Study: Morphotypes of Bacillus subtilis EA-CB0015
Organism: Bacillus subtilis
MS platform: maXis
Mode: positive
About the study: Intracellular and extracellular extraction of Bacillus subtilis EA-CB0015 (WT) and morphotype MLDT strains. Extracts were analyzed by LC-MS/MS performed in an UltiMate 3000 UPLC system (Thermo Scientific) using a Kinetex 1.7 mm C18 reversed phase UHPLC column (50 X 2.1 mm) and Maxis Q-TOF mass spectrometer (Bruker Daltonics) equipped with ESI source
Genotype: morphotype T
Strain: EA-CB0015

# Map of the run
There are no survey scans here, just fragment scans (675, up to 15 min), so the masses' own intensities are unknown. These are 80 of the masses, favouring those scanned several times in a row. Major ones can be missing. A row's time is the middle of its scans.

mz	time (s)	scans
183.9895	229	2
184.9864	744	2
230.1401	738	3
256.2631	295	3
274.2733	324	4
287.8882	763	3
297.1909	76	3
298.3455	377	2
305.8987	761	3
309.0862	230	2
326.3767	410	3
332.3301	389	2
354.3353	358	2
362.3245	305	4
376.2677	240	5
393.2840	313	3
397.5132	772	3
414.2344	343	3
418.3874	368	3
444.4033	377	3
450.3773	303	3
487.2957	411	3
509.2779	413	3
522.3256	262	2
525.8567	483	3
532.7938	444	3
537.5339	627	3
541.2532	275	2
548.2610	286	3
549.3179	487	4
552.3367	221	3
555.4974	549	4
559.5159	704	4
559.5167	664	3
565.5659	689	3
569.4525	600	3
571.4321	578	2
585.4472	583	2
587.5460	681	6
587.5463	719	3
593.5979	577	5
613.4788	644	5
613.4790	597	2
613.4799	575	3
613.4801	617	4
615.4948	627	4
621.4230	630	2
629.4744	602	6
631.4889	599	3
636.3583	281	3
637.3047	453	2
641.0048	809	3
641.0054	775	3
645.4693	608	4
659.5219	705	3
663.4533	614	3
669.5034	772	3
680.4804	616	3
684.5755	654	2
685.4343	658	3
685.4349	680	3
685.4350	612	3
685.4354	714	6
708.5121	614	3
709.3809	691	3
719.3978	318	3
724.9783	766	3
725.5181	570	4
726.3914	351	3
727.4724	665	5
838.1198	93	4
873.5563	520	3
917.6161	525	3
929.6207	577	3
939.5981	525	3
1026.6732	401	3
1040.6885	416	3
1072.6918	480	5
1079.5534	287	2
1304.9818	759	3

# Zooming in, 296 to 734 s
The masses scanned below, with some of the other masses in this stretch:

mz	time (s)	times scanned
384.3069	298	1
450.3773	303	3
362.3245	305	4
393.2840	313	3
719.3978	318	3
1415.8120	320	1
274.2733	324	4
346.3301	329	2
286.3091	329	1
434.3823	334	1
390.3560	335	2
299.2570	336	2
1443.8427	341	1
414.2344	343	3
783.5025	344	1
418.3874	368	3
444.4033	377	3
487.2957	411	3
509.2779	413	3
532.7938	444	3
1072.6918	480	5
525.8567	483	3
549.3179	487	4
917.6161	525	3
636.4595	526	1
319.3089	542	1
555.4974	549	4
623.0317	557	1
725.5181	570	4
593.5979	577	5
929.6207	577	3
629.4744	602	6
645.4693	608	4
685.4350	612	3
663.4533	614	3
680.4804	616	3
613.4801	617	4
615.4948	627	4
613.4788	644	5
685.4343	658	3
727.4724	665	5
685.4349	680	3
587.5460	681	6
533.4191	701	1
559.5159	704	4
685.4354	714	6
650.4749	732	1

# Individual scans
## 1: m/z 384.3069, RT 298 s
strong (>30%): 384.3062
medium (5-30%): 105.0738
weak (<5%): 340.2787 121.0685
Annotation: The ion is C20H43NNaO4+. Another ion of the same compound would help confirm this.

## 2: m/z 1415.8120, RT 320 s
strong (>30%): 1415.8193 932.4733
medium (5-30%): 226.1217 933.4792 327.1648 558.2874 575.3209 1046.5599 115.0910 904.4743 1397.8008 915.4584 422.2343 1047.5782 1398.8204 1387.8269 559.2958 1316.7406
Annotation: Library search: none. No confident formula. Losses from the precursor: H2O to 1397.8008, CO to 1387.8269.

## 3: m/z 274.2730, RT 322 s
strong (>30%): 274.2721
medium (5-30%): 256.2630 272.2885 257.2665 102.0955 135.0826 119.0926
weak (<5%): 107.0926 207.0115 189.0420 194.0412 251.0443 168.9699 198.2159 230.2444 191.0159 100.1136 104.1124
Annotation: Best ion formula, uncertain: C16H36NO2+.

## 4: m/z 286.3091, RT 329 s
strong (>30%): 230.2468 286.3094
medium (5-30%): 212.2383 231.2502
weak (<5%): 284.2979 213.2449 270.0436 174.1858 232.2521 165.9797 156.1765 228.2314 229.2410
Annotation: C18H40NO+; most likely C18H39NO as [M+H]+. No structure assigned. Confidence 0.76.
Peaks:
- 212.2383: C14H30N+
- 230.2468: C14H32NO+
- 286.3094: C18H40NO+ (precursor)

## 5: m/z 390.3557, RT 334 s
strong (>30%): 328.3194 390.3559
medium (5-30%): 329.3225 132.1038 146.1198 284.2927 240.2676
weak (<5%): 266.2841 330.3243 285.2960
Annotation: C22H48NO4+; most likely C22H47NO4 as [M+H]+. No structure assigned. A better scan would help confirm this. Confidence 0.81.
Peaks:
- 240.2676: C16H34N+
- 328.3194: C20H42NO2+
- 390.3559: C22H48NO4+ (precursor)
Candidates for C22H47NO4 [M+H]+, with the chance of each:
- CCCCCCCCCCCCCCN(CCOCCO)CCOCCO (0.43)
- something else (0.57)

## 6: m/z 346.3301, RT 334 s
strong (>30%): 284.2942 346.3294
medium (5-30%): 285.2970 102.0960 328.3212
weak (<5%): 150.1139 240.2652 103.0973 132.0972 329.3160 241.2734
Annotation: [M+H]+ of C20H43NO3; a weak lead is 2-[2-(2-hydroxyethoxy)ethyl-tetradecylamino]ethanol, CCCCCCCCCCCCCCN(CCO)CCOCCO or something close to it. Confidence 0.63. Class: Organonitrogen compounds.
Peaks:
- 284.2942: C18H38NO+
- 328.3212: C20H42NO2+
- 346.3294: C20H44NO3+ (precursor)

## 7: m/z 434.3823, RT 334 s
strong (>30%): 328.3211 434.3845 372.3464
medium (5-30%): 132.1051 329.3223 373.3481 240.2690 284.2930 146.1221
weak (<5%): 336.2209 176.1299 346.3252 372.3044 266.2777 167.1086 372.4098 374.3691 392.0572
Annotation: C24H52NO5+; most likely C24H51NO5 as [M+H]+. No structure assigned. Confidence 0.93.
Peaks:
- 240.2690: C16H34N+
- 284.2930: C18H38NO+
- 328.3211: C20H42NO2+
- 372.3464: C22H46NO3+
- 434.3845: C24H52NO5+ (precursor)
Candidates for C24H51NO5 [M+H]+, with the chance of each:
- CCCCCCCCCCCCCCN(CCOCCO)CCOCCOCCO (in silico) (0.21)
- something else (0.79)

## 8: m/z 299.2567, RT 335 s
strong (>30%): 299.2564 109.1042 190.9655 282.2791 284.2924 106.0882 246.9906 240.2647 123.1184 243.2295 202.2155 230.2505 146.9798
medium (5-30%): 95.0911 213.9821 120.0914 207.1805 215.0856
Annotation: Best ion formula, uncertain: C18H35O3+. The call may need more than this one scan. Much of the strong signal is not assigned to this ion.

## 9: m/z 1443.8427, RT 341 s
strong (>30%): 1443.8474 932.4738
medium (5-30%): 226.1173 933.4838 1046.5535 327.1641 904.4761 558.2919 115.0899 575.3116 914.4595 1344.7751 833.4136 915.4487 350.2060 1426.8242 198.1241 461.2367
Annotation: [M+H]+ of C69H114N14O19; a weak lead is Lyngbyacyclamide A, CCCCCCCC1CC(=O)NC(C(C)C)C(=O)NC(C(O)C(C)C)C(=O)NC(CCO)C(=O)NC(CC(C)C)C(=O)NC(CCC(N)=O)C(=O)N(C)C(C(C)CC)C(=O)NC(C(O)C(N)=O)C(=O)NC(C(C)O)C(=O)N2CCCC2C(=O)NC(Cc2ccccc2)C(=O)NC(C(C)O)C(=O)N1 or something close to it. Confidence 0.50.
Peaks:
- 198.1241: C9H16N3O2+
- 1426.8242: C69H112N13O19+
- 1443.8474: C69H115N14O19+ (precursor)

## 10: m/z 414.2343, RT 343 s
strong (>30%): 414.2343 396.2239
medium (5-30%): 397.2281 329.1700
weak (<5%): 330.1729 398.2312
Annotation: C21H33N3NaO4+; most likely C21H33N3O4 as [M+Na]+. No structure assigned. Another ion of the same compound would help confirm this. Confidence 0.87.
Peaks:
- 396.2239: C21H31N3NaO3+
- 414.2343: C21H33N3NaO4+ (precursor)

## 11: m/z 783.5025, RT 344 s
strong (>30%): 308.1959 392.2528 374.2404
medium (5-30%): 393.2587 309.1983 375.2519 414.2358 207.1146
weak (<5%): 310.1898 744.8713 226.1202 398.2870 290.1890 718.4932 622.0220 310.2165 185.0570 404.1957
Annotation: Comes out with scan 10, and the two masses fit one molecule, C21H33N3O4, as [M+Na]+ there and [2M+H]+ here. The ion is then C42H67N6O8+.
Peaks:
- 207.1146: C11H15N2O2+
- 374.2404: C16H32N5O5+
- 414.2358: C18H32N5O6+

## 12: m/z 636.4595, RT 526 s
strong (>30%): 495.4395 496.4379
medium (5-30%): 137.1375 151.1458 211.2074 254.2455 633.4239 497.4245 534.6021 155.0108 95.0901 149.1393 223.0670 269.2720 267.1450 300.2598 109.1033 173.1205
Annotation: Lipid: PE 28:0 (C33H66NO8P, [M+H]+). Sum composition; the individual chains are not resolved.
Peaks:
- 155.0108: C3H8O5P+
- 211.2074: C14H27O+
- 495.4395: C31H59O4+
- 496.4379: C30H58NO4+
- 497.4245: C30H57O5+

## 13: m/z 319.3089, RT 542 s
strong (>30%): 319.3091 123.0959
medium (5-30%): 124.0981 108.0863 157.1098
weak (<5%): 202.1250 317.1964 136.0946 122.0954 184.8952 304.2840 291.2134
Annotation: Best ion formula, uncertain: C21H39N2+. A better scan would help confirm this.

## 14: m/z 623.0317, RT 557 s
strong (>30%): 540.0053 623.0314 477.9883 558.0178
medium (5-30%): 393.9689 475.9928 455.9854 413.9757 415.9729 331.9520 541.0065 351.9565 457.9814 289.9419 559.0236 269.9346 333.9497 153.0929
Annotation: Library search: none. Tentative formulas, best first: C21H19O22+, score 0.09. By mass alone: 153.0929 C9H13O2+.

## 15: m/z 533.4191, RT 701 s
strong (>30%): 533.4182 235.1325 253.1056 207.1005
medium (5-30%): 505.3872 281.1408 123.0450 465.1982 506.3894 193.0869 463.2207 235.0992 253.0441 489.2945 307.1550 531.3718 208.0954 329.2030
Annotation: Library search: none. Tentative formulas, best first: C33H57O5+, score 0.66. The first would be C33H56O5 as [M+H]+. Assuming C33H57O5+: fragment formulas: 505.3872 C31H53O5+, 307.1550 C17H23O5+, 281.1408 C15H21O5+, 253.1056 C13H17O5+, 235.1325 C14H19O3+, 235.0992 C13H15O4+, 207.1005 C12H15O3+, 193.0869 C11H13O3+, 123.0450 C7H7O2+. Losses from the precursor: C2H4 to 505.3872.

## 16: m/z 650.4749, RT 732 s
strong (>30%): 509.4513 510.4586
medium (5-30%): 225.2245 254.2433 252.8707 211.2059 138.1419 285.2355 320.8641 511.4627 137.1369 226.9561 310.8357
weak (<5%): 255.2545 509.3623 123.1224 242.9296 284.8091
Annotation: The ion is C34H69NO8P+. Confidence 0.98.
Peaks:
- 211.2059: C14H27O+
- 509.3623: C26H54O7P+

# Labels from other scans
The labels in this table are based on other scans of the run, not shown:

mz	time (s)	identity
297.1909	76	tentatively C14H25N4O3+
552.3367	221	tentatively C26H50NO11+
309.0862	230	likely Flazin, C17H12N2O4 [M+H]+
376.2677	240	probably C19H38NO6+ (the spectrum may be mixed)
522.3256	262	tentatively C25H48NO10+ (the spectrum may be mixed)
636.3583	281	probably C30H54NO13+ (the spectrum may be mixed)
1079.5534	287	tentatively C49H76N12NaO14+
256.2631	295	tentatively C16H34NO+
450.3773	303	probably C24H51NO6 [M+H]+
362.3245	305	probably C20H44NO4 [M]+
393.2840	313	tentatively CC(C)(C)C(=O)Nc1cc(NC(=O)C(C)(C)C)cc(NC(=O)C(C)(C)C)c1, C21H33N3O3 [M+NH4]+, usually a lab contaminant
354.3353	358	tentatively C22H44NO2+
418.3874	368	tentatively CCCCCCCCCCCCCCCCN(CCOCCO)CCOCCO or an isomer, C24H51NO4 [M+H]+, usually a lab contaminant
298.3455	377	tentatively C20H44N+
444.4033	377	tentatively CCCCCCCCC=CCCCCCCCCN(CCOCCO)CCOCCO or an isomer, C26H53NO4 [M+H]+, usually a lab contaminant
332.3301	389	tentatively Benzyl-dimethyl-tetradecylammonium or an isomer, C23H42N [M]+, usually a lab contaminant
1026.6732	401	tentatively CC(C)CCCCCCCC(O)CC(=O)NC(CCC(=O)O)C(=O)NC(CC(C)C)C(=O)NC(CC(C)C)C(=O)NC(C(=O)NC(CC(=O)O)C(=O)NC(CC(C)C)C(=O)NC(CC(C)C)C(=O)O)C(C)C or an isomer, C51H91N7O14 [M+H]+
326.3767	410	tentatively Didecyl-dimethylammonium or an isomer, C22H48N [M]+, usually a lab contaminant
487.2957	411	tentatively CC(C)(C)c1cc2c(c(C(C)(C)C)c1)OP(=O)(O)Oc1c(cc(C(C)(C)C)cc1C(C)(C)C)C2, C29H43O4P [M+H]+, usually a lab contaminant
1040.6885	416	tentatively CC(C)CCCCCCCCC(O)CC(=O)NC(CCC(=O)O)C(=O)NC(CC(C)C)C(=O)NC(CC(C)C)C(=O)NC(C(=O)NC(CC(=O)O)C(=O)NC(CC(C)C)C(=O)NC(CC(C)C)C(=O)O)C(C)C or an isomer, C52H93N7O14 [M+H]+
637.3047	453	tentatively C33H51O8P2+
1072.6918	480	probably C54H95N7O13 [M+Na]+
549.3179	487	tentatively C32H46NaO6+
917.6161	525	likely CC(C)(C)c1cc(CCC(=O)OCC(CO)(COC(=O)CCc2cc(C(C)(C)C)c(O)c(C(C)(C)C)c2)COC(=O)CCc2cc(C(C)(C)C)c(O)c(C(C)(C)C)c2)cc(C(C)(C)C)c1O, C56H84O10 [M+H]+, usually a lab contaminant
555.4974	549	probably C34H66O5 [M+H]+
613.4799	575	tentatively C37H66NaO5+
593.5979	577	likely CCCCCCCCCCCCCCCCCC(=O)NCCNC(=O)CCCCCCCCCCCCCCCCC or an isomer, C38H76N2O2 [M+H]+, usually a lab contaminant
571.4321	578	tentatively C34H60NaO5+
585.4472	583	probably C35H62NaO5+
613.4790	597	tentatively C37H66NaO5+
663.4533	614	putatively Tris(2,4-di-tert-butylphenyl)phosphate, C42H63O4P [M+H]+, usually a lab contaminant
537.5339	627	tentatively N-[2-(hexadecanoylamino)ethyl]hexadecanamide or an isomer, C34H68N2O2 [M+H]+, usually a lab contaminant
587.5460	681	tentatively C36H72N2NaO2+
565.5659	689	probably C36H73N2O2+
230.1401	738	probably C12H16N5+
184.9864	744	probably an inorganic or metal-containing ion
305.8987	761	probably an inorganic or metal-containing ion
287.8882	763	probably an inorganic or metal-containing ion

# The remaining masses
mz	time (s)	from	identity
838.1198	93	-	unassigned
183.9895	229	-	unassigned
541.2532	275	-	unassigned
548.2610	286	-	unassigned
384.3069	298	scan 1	probably C20H43NNaO4+
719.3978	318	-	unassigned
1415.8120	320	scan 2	unassigned
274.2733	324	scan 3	tentatively C16H36NO2+
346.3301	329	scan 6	tentatively 2-[2-(2-hydroxyethoxy)ethyl-tetradecylamino]ethanol or an isomer, C20H43NO3 [M+H]+, usually a lab contaminant
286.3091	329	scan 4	probably C18H39NO [M+H]+
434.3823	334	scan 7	probably C24H51NO5 [M+H]+
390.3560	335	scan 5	probably C22H47NO4 [M+H]+
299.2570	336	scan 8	tentatively C18H35O3+ (the spectrum may be mixed)
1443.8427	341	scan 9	tentatively Lyngbyacyclamide A or an isomer, C69H114N14O19 [M+H]+
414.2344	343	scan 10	probably C21H33N3O4 [M+Na]+
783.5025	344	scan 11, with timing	probably [2M+H]+ of the molecule that gives 414.2344 (C21H33N3O4)
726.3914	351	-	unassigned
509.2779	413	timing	probably [M+Na]+ of the molecule that gives 487.2957 (C29H43O4P), usually a lab contaminant
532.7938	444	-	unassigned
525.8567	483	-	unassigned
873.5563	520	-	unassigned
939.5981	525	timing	probably [M+Na]+ of the molecule that gives 917.6161 (C56H84O10), usually a lab contaminant
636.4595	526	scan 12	PE 28:0, C33H66NO8P [M+H]+
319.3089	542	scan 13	tentatively C21H39N2+
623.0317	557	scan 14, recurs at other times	unassigned (perhaps background, or a peak's tail)
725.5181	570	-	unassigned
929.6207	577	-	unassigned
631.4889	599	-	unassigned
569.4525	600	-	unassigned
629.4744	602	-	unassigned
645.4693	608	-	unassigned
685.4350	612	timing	probably [M+Na]+ of the molecule that gives 663.4533 (putatively Tris(2,4-di-tert-butylphenyl)phosphate), usually a lab contaminant
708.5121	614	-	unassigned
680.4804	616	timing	probably [M+NH4]+ of the molecule that gives 663.4533 (putatively Tris(2,4-di-tert-butylphenyl)phosphate), usually a lab contaminant
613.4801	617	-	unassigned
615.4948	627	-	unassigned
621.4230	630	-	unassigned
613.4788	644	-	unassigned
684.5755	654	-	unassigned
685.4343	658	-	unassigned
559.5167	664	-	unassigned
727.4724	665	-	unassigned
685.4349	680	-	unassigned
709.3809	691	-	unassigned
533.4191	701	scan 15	unassigned
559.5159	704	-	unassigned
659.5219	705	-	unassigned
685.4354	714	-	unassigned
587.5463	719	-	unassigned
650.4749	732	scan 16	C34H69NO8P+
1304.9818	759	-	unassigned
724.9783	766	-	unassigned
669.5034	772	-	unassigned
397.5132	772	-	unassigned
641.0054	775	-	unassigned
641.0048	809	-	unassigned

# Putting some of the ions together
- At 343 s, 2 masses probably come from one molecule, C21H33N3O4: 414.2344 [M+Na]+ and 783.5025 [2M+H]+.
- At 411 s, 2 masses probably come from one molecule, tentatively CC(C)(C)c1cc2c(c(C(C)(C)C)c1)OP(=O)(O)Oc1c(cc(C(C)(C)C)cc1C(C)(C)C)C2 (C29H43O4P), usually a lab contaminant: 487.2957 [M+H]+ and 509.2779 [M+Na]+.
- At 525 s, 2 masses probably come from one molecule, likely CC(C)(C)c1cc(CCC(=O)OCC(CO)(COC(=O)CCc2cc(C(C)(C)C)c(O)c(C(C)(C)C)c2)COC(=O)CCc2cc(C(C)(C)C)c(O)c(C(C)(C)C)c2)cc(C(C)(C)C)c1O (C56H84O10), usually a lab contaminant: 917.6161 [M+H]+ and 939.5981 [M+Na]+.
- At 614 s, 3 masses probably come from one molecule, putatively Tris(2,4-di-tert-butylphenyl)phosphate (C42H63O4P), usually a lab contaminant: 663.4533 [M+H]+, 685.4350 [M+Na]+ and 680.4804 [M+NH4]+.